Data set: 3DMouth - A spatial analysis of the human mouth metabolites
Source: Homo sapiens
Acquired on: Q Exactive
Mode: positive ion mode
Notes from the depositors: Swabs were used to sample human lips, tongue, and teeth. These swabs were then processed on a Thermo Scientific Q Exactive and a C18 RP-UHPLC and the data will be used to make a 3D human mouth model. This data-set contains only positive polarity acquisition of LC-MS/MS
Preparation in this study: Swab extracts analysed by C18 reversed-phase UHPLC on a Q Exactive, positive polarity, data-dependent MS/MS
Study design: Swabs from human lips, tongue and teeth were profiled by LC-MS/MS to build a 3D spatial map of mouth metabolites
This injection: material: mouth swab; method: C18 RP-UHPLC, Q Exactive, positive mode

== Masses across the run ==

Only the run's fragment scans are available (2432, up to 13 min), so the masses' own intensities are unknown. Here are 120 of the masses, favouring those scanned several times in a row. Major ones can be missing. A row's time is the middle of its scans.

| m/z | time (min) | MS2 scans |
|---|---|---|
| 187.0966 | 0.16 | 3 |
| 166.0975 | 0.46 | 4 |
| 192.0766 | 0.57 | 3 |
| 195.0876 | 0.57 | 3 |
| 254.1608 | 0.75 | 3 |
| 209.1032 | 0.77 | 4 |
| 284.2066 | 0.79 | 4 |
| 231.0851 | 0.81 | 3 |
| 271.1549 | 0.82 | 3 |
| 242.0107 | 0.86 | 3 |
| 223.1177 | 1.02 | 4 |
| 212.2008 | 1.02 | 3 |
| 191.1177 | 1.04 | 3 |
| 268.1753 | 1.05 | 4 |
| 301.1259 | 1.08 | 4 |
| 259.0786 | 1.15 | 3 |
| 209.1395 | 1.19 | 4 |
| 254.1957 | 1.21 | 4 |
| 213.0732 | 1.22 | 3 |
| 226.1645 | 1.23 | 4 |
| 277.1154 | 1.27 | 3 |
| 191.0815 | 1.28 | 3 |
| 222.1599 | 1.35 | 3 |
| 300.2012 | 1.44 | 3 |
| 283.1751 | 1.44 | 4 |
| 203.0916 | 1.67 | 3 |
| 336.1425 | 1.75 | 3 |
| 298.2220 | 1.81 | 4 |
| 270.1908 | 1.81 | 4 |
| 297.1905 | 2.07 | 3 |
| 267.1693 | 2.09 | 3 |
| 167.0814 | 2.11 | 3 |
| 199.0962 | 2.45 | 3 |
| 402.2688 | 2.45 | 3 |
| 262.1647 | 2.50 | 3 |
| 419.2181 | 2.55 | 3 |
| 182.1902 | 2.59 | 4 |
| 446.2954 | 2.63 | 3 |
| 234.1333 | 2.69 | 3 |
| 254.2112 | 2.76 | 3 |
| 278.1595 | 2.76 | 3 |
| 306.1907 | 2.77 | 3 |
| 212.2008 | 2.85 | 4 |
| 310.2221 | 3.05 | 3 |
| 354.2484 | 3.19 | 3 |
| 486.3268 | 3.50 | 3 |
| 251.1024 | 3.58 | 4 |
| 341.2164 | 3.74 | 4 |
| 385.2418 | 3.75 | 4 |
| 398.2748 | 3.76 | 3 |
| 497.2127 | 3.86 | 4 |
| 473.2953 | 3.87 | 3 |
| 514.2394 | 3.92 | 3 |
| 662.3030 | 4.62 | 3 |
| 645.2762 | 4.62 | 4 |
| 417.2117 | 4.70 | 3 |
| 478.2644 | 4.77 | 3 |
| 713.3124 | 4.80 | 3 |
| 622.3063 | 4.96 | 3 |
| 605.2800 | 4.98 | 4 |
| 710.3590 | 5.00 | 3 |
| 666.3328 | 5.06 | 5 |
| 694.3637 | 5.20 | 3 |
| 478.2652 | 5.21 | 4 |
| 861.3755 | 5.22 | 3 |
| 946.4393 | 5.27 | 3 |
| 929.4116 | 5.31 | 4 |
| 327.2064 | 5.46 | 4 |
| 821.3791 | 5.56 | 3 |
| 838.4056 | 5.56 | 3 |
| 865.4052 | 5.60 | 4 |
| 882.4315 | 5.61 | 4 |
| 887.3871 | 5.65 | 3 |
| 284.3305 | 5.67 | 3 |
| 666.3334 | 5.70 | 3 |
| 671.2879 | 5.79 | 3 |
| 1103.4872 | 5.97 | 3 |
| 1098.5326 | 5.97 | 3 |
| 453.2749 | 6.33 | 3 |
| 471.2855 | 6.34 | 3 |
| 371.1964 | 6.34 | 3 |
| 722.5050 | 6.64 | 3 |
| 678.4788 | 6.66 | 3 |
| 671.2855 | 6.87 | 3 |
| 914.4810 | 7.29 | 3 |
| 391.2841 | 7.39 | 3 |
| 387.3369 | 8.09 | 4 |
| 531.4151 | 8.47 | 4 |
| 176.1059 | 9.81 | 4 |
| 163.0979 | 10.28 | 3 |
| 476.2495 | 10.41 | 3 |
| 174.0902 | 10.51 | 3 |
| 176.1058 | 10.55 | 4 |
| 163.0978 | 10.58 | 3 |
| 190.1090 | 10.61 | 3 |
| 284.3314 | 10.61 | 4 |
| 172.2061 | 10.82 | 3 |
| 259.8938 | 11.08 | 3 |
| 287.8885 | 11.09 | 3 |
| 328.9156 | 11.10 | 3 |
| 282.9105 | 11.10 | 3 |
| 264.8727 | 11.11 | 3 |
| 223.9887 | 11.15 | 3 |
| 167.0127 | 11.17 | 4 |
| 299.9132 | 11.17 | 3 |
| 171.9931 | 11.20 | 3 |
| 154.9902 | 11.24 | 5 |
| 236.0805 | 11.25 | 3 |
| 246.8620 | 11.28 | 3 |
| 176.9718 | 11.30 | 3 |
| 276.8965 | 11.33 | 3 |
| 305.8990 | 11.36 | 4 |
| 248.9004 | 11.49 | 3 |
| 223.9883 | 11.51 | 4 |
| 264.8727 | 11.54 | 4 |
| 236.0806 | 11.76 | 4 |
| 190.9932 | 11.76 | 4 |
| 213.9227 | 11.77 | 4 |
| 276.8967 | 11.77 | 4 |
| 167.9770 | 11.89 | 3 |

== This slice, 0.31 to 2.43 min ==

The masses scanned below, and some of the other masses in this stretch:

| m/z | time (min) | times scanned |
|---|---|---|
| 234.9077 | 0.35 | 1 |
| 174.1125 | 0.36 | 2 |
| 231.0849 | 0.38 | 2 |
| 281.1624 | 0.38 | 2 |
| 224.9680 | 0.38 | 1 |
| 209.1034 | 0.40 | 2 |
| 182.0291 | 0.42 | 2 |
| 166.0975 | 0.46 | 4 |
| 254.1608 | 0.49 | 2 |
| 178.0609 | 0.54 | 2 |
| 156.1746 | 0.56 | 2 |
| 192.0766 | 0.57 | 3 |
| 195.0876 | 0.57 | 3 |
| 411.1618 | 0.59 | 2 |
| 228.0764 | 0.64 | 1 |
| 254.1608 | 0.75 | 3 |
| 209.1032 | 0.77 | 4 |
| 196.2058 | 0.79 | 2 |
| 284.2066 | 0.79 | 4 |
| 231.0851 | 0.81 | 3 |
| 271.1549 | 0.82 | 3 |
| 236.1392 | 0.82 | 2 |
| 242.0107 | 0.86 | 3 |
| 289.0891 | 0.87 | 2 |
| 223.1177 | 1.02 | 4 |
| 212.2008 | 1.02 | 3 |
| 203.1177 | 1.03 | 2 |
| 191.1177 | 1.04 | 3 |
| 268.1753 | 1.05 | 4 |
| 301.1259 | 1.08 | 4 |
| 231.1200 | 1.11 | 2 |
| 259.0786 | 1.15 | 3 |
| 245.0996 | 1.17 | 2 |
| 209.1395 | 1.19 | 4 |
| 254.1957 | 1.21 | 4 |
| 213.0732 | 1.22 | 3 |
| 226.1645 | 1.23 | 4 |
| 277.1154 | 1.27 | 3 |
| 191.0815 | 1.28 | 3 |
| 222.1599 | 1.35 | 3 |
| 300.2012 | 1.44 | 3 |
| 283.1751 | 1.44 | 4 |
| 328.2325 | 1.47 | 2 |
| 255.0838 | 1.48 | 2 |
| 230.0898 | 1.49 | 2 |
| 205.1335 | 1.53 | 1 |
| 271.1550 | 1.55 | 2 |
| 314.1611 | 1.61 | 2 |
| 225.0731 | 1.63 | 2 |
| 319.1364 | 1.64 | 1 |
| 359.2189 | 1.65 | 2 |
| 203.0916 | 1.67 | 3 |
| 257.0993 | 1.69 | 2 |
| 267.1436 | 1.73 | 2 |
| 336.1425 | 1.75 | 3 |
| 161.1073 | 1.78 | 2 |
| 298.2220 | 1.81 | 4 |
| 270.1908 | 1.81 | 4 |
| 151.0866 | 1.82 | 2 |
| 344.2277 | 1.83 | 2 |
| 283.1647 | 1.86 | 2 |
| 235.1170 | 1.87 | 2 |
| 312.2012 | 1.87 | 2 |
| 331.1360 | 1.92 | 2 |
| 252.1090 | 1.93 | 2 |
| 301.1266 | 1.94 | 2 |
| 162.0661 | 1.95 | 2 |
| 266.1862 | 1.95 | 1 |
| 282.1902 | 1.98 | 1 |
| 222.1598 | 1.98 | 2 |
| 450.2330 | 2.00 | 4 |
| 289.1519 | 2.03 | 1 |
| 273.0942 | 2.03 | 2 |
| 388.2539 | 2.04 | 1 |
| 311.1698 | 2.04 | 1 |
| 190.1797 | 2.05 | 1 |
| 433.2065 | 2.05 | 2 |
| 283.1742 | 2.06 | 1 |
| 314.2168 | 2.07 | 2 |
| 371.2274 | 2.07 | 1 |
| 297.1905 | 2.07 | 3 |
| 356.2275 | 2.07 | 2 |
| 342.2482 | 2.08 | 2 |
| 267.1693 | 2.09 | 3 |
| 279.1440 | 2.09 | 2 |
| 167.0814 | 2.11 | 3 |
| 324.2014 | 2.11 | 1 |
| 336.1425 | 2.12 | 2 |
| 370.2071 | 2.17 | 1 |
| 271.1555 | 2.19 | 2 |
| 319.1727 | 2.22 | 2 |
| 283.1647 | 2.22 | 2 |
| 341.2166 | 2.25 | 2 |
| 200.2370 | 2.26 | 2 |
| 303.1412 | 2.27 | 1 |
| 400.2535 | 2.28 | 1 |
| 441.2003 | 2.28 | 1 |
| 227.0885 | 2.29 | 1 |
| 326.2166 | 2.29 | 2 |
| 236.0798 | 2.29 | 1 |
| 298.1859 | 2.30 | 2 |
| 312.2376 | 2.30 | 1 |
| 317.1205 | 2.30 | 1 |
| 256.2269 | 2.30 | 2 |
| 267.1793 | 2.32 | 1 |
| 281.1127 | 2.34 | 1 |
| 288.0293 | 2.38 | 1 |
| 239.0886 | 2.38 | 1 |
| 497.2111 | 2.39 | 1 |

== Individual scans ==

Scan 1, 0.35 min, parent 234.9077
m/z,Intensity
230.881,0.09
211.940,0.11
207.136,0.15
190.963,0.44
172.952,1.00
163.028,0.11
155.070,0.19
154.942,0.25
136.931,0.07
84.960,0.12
Likely iron adduct ion: FeC5H4O5Cl+.

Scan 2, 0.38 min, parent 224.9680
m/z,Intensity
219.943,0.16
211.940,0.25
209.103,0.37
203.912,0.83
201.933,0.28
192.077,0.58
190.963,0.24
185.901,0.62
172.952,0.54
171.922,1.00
Likely inorganic or metal-containing ion.

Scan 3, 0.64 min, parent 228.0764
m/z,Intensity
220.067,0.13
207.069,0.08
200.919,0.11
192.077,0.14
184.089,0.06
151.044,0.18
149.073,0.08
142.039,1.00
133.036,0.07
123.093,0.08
Ranked ion formulas (unconfirmed): C12H10N3O2+, score 0.89. Top candidate: [M+H]+ of C12H9N3O2. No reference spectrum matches.

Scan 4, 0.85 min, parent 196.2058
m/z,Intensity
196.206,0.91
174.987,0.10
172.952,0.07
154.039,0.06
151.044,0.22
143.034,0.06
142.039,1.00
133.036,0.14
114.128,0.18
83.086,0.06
Ion formula probably C13H26N+. This scan alone may not settle the call. Some main peaks are unassigned, so the spectrum may be mixed.

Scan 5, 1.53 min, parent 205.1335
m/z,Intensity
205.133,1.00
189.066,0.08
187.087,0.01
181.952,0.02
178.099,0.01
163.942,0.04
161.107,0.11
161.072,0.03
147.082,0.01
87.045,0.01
Likely formula C12H16N2O ([M+H]+, ion C12H17N2O+).

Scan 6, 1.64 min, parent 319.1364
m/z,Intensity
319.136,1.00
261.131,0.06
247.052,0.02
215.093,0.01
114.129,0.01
Ion formula probably C12H24NaO8+.
Fragment ions: 319.136 C12H24NaO8+ (precursor); 261.131 C10H22NaO6+ (loss of C2H2O2); 215.093 C10H15O5+

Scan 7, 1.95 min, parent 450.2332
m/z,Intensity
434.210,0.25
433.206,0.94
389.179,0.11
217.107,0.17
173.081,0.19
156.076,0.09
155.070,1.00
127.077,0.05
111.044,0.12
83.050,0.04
[M+NH4]+ of C20H32O10, probably 1,4,7,14,17,20-hexaoxacyclohexacosane-8,13,21,26-tetrone, O=C1CCCCC(=O)OCCOCCOC(=O)CCCCC(=O)OCCOCCO1.
Fragment ions: 433.206 C20H33O10+ (loss of NH3); 389.179 C18H29O9+ (loss of C2H7NO); 217.107 C10H17O5+; 127.077 C7H11O2+; 111.044 C6H7O2+; 83.050 C5H7O+
Ranked candidates for C20H32O10 [M+NH4]+: 1,4,7,14,17,20-hexaoxacyclohexacosane-8,13,21,26-tetrone, O=C1CCCCC(=O)OCCOCCOC(=O)CCCCC(=O)OCCOCCO1 (0.74); not listed (0.26)

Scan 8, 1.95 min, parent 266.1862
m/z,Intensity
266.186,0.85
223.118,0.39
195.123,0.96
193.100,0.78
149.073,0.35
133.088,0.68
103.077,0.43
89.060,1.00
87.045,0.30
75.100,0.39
The ion is C14H24N3O2+. This scan alone may not settle the call.
Fragment ions: 266.186 C14H24N3O2+ (precursor); 193.100 C10H13N2O2+ (loss of C4H11N); 149.073 C8H9N2O+ (loss of C6H15NO); 103.077 C5H11O2+ (loss of C9H13N3); 87.045 C4H7O2+ (loss of C10H17N3)

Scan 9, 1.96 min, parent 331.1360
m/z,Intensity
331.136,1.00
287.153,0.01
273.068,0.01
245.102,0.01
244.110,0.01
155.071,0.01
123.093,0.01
The ion is C13H24NaO8+. This ion alone may not settle the call.

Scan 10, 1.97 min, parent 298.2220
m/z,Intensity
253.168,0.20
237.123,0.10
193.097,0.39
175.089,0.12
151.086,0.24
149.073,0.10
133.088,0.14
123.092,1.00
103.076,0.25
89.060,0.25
Low-mass fragments fit 89.060 C4H9O2+. Formula: undetermined. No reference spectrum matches.

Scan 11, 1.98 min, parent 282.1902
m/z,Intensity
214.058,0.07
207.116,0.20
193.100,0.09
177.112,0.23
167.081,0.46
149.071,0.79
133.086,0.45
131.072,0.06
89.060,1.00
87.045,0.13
Ranked ion formulas (unconfirmed): C12H28NO6+, score 0.53. Top candidate: [M+NH4]+ of C12H24O6. Assuming C12H28NO6+: fragments: 177.112 C8H17O4+, 131.072 C6H11O3+, 89.060 C4H9O2+, 87.045 C4H7O2+. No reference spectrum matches.

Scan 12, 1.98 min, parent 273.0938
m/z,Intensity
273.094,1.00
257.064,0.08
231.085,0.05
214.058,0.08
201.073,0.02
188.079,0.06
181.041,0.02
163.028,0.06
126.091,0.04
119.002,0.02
The ion is C10H18NaO7+. This ion alone may not settle the call.

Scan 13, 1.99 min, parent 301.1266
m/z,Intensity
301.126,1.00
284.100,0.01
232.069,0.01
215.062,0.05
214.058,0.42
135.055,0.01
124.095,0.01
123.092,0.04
The ion is C12H22NaO7+. This ion alone may not settle the call.

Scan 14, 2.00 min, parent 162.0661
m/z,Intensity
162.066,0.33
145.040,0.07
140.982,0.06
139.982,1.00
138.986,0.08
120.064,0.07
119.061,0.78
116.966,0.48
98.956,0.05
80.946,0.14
Likely formula C8H7N3O ([M+H]+, ion C8H8N3O+). Some main peaks are unassigned, so the spectrum may be mixed.

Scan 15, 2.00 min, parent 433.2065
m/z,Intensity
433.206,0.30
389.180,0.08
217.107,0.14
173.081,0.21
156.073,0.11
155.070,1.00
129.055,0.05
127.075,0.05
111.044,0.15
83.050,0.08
Tentatively 1,4,7,14,17,20-hexaoxacyclohexacosane-8,13,21,26-tetrone, O=C1CCCCC(=O)OCCOCCOC(=O)CCCCC(=O)OCCOCCO1 (C20H32O10, [M+H]+). Class: Carboxylic acids and derivatives.
Fragment ions: 433.206 C20H33O10+ (precursor); 389.180 C18H29O9+ (loss of C2H4O); 217.107 C10H17O5+; 129.055 C6H9O3+; 127.075 C7H11O2+; 111.044 C6H7O2+; 83.050 C5H7O+
Ranked candidates for C20H32O10 [M+H]+: 1,4,7,14,17,20-hexaoxacyclohexacosane-8,13,21,26-tetrone, O=C1CCCCC(=O)OCCOCCOC(=O)CCCCC(=O)OCCOCCO1 (0.67); not listed (0.33)

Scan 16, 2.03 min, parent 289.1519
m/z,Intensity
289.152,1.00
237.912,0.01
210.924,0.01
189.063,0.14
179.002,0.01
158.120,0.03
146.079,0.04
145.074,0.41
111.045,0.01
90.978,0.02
Ion formula probably C14H22N2NaO3+.
Fragment ions: 289.152 C14H22N2NaO3+ (precursor); 189.063 C8H10N2NaO2+ (loss of C6H12O); 158.120 C8H16NO2+ (loss of C6H6NNaO); 145.074 C7H10N2Na+ (loss of C7H12O3)

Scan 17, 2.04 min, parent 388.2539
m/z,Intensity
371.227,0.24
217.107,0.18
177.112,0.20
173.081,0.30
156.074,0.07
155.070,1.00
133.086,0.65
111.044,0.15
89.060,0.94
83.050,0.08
Tentatively Octaethylene glycol, OCCOCCOCCOCCOCCOCCOCCOCCO (C16H34O9, [M+NH4]+). Class: Organooxygen compounds.
Fragment ions: 371.227 C16H35O9+ (loss of NH3); 177.112 C8H17O4+; 111.044 C6H7O2+; 89.060 C4H9O2+; 83.050 C5H7O+
Ranked candidates for C16H34O9 [M+NH4]+: Octaethylene glycol, OCCOCCOCCOCCOCCOCCOCCOCCO (0.54); not listed (0.46)

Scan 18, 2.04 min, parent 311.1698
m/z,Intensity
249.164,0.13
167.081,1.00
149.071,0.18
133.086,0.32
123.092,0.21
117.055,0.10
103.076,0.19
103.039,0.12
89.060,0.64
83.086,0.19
Ion formula probably C13H27O8+. Some main peaks are unassigned, so the spectrum may be mixed.

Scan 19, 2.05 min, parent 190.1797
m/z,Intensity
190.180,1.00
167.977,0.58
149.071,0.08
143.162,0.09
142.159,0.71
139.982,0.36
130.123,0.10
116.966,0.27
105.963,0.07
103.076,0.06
Likely formula C10H23NO2 ([M+H]+, ion C10H24NO2+).

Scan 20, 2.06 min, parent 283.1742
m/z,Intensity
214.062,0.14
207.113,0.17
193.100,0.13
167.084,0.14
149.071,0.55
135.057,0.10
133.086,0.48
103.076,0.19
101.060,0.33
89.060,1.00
Tentatively Hexaethylene glycol, OCCOCCOCCOCCOCCOCCO (C12H26O7, [M+H]+).
Fragment ions: 103.076 C5H11O2+ (loss of C7H16O5); 101.060 C5H9O2+; 89.060 C4H9O2+ (loss of C8H18O5)
Ranked candidates for C12H26O7 [M+H]+: Hexaethylene glycol, OCCOCCOCCOCCOCCOCCO (0.63); not listed (0.37)

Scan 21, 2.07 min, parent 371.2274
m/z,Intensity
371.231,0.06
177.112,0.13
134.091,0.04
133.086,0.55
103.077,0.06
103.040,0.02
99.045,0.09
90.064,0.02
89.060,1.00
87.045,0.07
Elutes with scan 17, and together they fit one molecule, C16H34O9, as [M+NH4]+ there and [M+H]+ here. [M+H]+ of C16H34O9: Octaethylene glycol, OCCOCCOCCOCCOCCOCCOCCOCCO.
Fragment ions: 371.231 C16H35O9+ (precursor); 177.112 C8H17O4+ from *CCOCCOCCOCCO; 103.077 C5H11O2+; 99.045 C5H7O2+; 89.060 C4H9O2+ from *CCOCCO; 87.045 C4H7O2+
Ranked candidates for C16H34O9 [M+H]+: Octaethylene glycol, OCCOCCOCCOCCOCCOCCOCCOCCO (0.90); not listed (0.10)

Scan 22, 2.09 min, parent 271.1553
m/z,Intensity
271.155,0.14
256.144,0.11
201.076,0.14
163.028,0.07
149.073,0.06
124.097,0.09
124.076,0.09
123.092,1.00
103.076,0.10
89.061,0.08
Ion formula probably C15H19N4O+.
Fragment ions: 271.155 C15H19N4O+ (precursor); 201.076 C10H9N4O+ (loss of C5H10); 149.073 C8H9N2O+ (loss of C7H10N2); 124.076 C7H10NO+ (loss of C8H9N3); 123.092 C7H11N2+ (loss of C8H8N2O)
Ranked candidates for C15H18N4O [M+H]+: 1,3-bis(5-amino-2-methylphenyl)urea, Cc1ccc(N)cc1NC(=O)Nc1cc(N)ccc1C (0.23); 1,3-bis(3-amino-4-methylphenyl)urea, Cc1ccc(NC(=O)Nc2ccc(C)c(N)c2)cc1N (0.07); not listed (0.70)

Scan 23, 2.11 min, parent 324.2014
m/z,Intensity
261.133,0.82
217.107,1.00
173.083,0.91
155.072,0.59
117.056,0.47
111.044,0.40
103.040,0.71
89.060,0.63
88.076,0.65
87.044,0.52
The ion is C14H30NO7+.
Fragment ions: 261.133 C12H21O6+; 117.056 C5H9O3+; 111.044 C6H7O2+; 103.040 C4H7O3+; 89.060 C4H9O2+; 87.044 C4H7O2+

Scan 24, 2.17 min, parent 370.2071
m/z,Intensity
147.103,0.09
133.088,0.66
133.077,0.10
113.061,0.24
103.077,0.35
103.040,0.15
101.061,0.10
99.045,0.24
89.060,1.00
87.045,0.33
Ion formula probably C15H32NO9+.
Fragment ions: 147.103 C7H15O3+; 113.061 C6H9O2+; 103.077 C5H11O2+; 103.040 C4H7O3+; 101.061 C5H9O2+; 99.045 C5H7O2+; 89.060 C4H9O2+; 87.045 C4H7O2+

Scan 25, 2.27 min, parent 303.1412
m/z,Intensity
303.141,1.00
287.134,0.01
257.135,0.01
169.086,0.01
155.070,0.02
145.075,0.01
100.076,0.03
The ion is C12H24NaO7+. This ion alone may not settle the call.

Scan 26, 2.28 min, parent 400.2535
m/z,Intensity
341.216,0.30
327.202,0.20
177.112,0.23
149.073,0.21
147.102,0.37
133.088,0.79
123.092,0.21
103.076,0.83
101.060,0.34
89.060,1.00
Likely formula C17H34O9 ([M+NH4]+, ion C17H38NO9+). This scan alone may not settle the call.
Fragment ions: 341.216 C15H33O8+ (loss of C2H5NO); 327.202 C14H31O8+ (loss of C3H7NO); 177.112 C8H17O4+; 147.102 C7H15O3+; 103.076 C5H11O2+; 101.060 C5H9O2+; 89.060 C4H9O2+

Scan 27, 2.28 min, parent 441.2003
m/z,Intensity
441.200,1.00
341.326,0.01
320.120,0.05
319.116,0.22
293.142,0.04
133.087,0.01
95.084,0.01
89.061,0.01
Likely formula C23H26N6O2 ([M+Na]+, ion C23H26N6NaO2+). Class: Benzene and substituted derivatives. This ion alone may not settle the call.
Fragment ions: 441.200 C23H26N6NaO2+ (precursor); 319.116 C16H16N4NaO2+ (loss of C7H10N2)

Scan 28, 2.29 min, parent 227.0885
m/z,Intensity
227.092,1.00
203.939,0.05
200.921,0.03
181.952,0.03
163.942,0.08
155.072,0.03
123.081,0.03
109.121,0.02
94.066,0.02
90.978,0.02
Likely inorganic or metal-containing ion. This scan alone may not settle the call.

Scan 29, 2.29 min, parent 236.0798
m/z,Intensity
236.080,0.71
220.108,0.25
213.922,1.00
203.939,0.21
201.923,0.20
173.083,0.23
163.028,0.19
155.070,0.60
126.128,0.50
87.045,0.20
Low-mass fragments fit 87.045 C4H7O2+. Formula: undetermined. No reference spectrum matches.

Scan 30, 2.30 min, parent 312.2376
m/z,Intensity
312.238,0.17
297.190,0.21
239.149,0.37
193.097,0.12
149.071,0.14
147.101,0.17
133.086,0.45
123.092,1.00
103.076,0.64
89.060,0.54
Low-mass fragments fit 89.060 C4H9O2+. Formula: undetermined. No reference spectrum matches.

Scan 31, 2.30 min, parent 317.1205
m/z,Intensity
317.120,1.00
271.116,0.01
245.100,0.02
Likely formula C12H22O8 ([M+Na]+, ion C12H22NaO8+). This scan alone may not settle the call.
Fragment ions: 317.120 C12H22NaO8+ (precursor); 271.116 C11H20NaO6+ (loss of CH2O2); 245.100 C9H18NaO6+ (loss of C3H4O2)
Ranked candidates for C12H22O8 [M+Na]+: O=C(O)CCOCCOCCOCCOCCC(=O)O (0.30); C=CC(=O)OCC(O)COCC(O)COCC(O)CO (0.05); not listed (0.65)

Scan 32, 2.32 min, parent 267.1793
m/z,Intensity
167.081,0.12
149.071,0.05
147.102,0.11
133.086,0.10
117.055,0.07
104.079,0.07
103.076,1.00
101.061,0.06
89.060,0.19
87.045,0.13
Tentatively 2,5,8,11,14,17-Hexaoxaoctadecane, COCCOCCOCCOCCOCCOC (C12H26O6, [M+H]+). Class: Organooxygen compounds.
Fragment ions: 147.102 C7H15O3+ (loss of C5H12O3); 117.055 C5H9O3+; 103.076 C5H11O2+ (loss of C7H16O4); 101.061 C5H9O2+; 89.060 C4H9O2+ (loss of C8H18O4); 87.045 C4H7O2+
Ranked candidates for C12H26O6 [M+H]+: 2,5,8,11,14,17-Hexaoxaoctadecane, COCCOCCOCCOCCOCCOC (0.69); not listed (0.31)

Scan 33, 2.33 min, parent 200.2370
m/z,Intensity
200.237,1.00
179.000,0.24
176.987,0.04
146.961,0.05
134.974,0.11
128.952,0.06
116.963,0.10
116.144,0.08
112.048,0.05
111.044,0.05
Ion formula probably C13H30N+.

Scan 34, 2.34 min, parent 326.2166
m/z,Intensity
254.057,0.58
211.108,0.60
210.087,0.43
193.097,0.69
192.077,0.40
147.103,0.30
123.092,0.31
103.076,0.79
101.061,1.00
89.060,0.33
Ion formula probably C14H32NO7+.
Fragment ions: 147.103 C7H15O3+ (loss of C7H17NO4); 103.076 C5H11O2+; 101.061 C5H9O2+; 89.060 C4H9O2+

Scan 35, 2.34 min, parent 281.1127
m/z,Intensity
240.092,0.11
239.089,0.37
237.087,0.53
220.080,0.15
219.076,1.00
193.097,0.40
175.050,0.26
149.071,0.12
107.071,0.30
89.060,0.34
Losses from the precursor: C5H8O4 to 149.071. Low-mass fragments fit 107.071 C4H11O3+, 89.060 C4H9O2+. Ranked ion formulas (unconfirmed): C13H17N2O5+, score 0.36. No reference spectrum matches.

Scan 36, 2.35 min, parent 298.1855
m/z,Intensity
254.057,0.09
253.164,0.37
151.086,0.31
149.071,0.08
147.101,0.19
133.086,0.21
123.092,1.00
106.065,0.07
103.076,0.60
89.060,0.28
The ion is C12H28NO7+. This scan alone may not settle the call.
Fragment ions: 253.164 C11H25O6+ (loss of CH3NO); 147.101 C7H15O3+ (loss of C5H13NO4); 103.076 C5H11O2+ (loss of C7H17NO5); 89.060 C4H9O2+

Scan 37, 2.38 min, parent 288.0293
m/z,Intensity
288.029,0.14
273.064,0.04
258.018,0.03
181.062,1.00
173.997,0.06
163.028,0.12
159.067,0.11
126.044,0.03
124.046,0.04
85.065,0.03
Formula: undetermined. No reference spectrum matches.

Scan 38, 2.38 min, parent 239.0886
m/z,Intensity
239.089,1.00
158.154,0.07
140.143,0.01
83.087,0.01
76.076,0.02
The ion is C10H16NaO5+. This ion alone may not settle the call.

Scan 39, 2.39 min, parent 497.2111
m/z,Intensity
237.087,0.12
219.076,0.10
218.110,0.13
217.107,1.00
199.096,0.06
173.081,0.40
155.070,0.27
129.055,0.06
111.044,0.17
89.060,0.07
Likely magnesium adduct ion: MgC17H37N4O9S+. This scan alone may not settle the call.

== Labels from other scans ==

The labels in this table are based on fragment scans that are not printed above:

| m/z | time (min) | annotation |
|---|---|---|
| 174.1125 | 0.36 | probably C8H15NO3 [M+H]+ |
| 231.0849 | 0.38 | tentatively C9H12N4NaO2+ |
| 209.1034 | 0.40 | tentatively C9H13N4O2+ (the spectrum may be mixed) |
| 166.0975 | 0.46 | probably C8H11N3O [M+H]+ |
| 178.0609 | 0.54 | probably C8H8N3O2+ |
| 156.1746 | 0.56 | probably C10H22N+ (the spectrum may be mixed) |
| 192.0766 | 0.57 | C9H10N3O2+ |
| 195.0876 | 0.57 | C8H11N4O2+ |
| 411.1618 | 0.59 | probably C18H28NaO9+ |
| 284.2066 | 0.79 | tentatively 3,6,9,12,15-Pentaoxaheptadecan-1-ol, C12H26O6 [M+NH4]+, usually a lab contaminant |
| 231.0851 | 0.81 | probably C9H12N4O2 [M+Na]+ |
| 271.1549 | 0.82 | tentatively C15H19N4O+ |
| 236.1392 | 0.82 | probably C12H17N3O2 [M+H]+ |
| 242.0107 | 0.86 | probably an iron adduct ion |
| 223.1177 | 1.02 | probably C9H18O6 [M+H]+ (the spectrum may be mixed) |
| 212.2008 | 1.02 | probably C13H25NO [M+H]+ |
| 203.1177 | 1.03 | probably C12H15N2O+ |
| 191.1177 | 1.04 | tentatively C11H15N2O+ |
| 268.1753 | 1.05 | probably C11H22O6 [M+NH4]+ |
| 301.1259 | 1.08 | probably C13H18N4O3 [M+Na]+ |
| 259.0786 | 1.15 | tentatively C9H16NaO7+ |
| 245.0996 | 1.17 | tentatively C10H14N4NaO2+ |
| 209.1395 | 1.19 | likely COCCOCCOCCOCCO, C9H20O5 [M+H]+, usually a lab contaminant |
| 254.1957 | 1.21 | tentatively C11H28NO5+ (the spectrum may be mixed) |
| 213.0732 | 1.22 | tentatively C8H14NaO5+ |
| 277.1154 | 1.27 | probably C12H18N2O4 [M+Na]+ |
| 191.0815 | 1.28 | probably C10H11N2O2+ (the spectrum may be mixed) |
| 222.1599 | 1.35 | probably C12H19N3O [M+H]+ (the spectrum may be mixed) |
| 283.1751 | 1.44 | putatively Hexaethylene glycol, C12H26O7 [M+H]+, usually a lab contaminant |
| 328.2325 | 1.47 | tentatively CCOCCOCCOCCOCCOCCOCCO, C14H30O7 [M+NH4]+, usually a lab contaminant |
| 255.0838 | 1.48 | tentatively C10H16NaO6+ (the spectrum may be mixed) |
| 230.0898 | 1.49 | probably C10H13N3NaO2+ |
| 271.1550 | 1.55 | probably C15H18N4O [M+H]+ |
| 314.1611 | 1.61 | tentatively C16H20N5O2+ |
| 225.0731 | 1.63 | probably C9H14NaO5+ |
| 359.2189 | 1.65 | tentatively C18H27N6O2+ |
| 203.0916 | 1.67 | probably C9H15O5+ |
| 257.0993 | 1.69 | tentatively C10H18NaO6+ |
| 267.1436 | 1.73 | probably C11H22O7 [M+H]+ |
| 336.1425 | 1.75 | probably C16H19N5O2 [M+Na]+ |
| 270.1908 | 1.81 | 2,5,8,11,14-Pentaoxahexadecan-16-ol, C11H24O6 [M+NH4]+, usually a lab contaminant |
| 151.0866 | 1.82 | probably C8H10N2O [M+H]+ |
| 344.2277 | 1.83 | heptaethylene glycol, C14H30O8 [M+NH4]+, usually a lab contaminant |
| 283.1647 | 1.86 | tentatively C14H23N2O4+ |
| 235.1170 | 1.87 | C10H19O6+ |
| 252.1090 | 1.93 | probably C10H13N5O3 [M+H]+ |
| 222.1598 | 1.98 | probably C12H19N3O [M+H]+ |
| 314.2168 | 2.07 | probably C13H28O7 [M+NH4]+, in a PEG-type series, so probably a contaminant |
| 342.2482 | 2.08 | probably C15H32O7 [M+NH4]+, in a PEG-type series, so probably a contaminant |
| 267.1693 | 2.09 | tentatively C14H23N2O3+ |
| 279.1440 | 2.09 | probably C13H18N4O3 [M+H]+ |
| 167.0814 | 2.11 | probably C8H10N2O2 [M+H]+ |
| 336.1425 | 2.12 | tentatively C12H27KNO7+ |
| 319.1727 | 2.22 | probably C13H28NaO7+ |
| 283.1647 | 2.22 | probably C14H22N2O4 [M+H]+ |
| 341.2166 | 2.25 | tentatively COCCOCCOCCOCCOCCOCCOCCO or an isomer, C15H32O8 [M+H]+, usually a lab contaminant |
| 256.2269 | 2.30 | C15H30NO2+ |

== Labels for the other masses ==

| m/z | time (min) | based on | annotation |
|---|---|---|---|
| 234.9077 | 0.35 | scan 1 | probably an iron adduct ion |
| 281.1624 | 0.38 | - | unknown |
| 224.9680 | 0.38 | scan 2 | probably an inorganic or metal-containing ion |
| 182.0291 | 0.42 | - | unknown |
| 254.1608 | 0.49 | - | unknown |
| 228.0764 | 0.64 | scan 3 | unknown |
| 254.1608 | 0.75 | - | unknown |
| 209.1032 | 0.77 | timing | probably [M+H]+ of the molecule that gives 231.0851 (C9H12N4O2) |
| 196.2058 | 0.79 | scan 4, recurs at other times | tentatively C13H26N+ (the spectrum may be mixed) (perhaps background, or a peak's tail) |
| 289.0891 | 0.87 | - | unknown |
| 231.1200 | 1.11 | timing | probably [M+Na]+ of the molecule that gives 209.1395 (likely COCCOCCOCCOCCO), usually a lab contaminant |
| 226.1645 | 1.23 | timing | probably [M+NH4]+ of the molecule that gives 209.1395 (likely COCCOCCOCCOCCO), usually a lab contaminant |
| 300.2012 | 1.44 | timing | probably [M+NH4]+ of the molecule that gives 283.1751 (putatively Hexaethylene glycol), usually a lab contaminant |
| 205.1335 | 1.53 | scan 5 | probably C12H16N2O [M+H]+ |
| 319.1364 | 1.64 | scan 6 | tentatively C12H24NaO8+ |
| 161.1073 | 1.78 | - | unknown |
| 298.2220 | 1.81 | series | probably an ethoxylated polymer, one of a series 44.026 Da apart in neutral mass |
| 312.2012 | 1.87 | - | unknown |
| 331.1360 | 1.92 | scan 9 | probably C13H24NaO8+ |
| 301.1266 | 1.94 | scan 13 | probably C12H22NaO7+ |
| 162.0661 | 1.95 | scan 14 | probably C8H7N3O [M+H]+ (the spectrum may be mixed) |
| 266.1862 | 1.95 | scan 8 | probably C14H24N3O2+ |
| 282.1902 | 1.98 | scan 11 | unknown |
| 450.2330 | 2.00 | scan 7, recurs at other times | likely 1,4,7,14,17,20-hexaoxacyclohexacosane-8,13,21,26-tetrone, C20H32O10 [M+NH4]+, usually a lab contaminant (perhaps background, or a peak's tail) |
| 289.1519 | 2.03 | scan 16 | tentatively C14H22N2NaO3+ |
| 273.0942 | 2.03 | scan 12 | probably C10H18NaO7+ |
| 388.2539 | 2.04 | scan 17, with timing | probably [M+NH4]+ of the molecule that gives 371.2274 (Octaethylene glycol), usually a lab contaminant |
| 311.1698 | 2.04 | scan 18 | tentatively C13H27O8+ (the spectrum may be mixed) |
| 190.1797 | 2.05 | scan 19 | probably C10H23NO2 [M+H]+ |
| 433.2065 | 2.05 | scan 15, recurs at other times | tentatively 1,4,7,14,17,20-hexaoxacyclohexacosane-8,13,21,26-tetrone, C20H32O10 [M+H]+, usually a lab contaminant (perhaps background, or a peak's tail) |
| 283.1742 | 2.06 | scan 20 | tentatively Hexaethylene glycol, C12H26O7 [M+H]+, usually a lab contaminant |
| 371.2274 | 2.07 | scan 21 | Octaethylene glycol, C16H34O9 [M+H]+, usually a lab contaminant |
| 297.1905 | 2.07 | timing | probably [M+H]+ of the molecule that gives 314.2168 (C13H28O7), in a PEG-type series, so probably a contaminant |
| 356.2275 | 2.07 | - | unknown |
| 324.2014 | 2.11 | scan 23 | C14H30NO7+ |
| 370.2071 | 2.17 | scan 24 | tentatively C15H32NO9+ |
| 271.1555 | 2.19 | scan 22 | tentatively C15H19N4O+ |
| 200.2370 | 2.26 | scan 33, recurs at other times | tentatively C13H30N+ (perhaps background, or a peak's tail) |
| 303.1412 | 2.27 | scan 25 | probably C12H24NaO7+ |
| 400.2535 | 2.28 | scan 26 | probably C17H34O9 [M+NH4]+ |
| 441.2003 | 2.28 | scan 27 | probably C23H26N6O2 [M+Na]+ |
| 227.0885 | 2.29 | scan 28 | probably an inorganic or metal-containing ion |
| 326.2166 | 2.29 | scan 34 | tentatively C14H32NO7+ |
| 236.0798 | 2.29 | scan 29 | unknown |
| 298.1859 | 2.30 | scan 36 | probably C12H28NO7+, in a PEG-type series, so probably a contaminant |
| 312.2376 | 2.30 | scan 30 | unknown |
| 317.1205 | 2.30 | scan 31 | probably C12H22O8 [M+Na]+ |
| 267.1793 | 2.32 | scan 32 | tentatively 2,5,8,11,14,17-Hexaoxaoctadecane, C12H26O6 [M+H]+, usually a lab contaminant |
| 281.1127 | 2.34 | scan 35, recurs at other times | unknown (perhaps background, or a peak's tail) |
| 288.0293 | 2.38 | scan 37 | unknown |
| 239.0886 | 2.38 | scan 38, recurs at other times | probably C10H16NaO5+ (perhaps background, or a peak's tail) |
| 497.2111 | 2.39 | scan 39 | probably a magnesium adduct ion |

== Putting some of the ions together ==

- At 0.81 min, 2 masses probably come from one molecule, C9H12N4O2: 231.0851 [M+Na]+ and 209.1032 [M+H]+.
- At 1.19 min, 3 masses probably come from one molecule, likely COCCOCCOCCOCCO (C9H20O5), usually a lab contaminant: 209.1395 [M+H]+, 231.1200 [M+Na]+ and 226.1645 [M+NH4]+.
- At 1.44 min, 2 masses probably come from one molecule, putatively Hexaethylene glycol (C12H26O7), usually a lab contaminant: 283.1751 [M+H]+ and 300.2012 [M+NH4]+.
- At 2.07 min, 2 masses probably come from one molecule, C13H28O7, in a PEG-type series, so probably a contaminant: 314.2168 [M+NH4]+ and 297.1905 [M+H]+.
- At 2.07 min, 2 masses probably come from one molecule, Octaethylene glycol (C16H34O9), usually a lab contaminant: 371.2274 [M+H]+ and 388.2539 [M+NH4]+.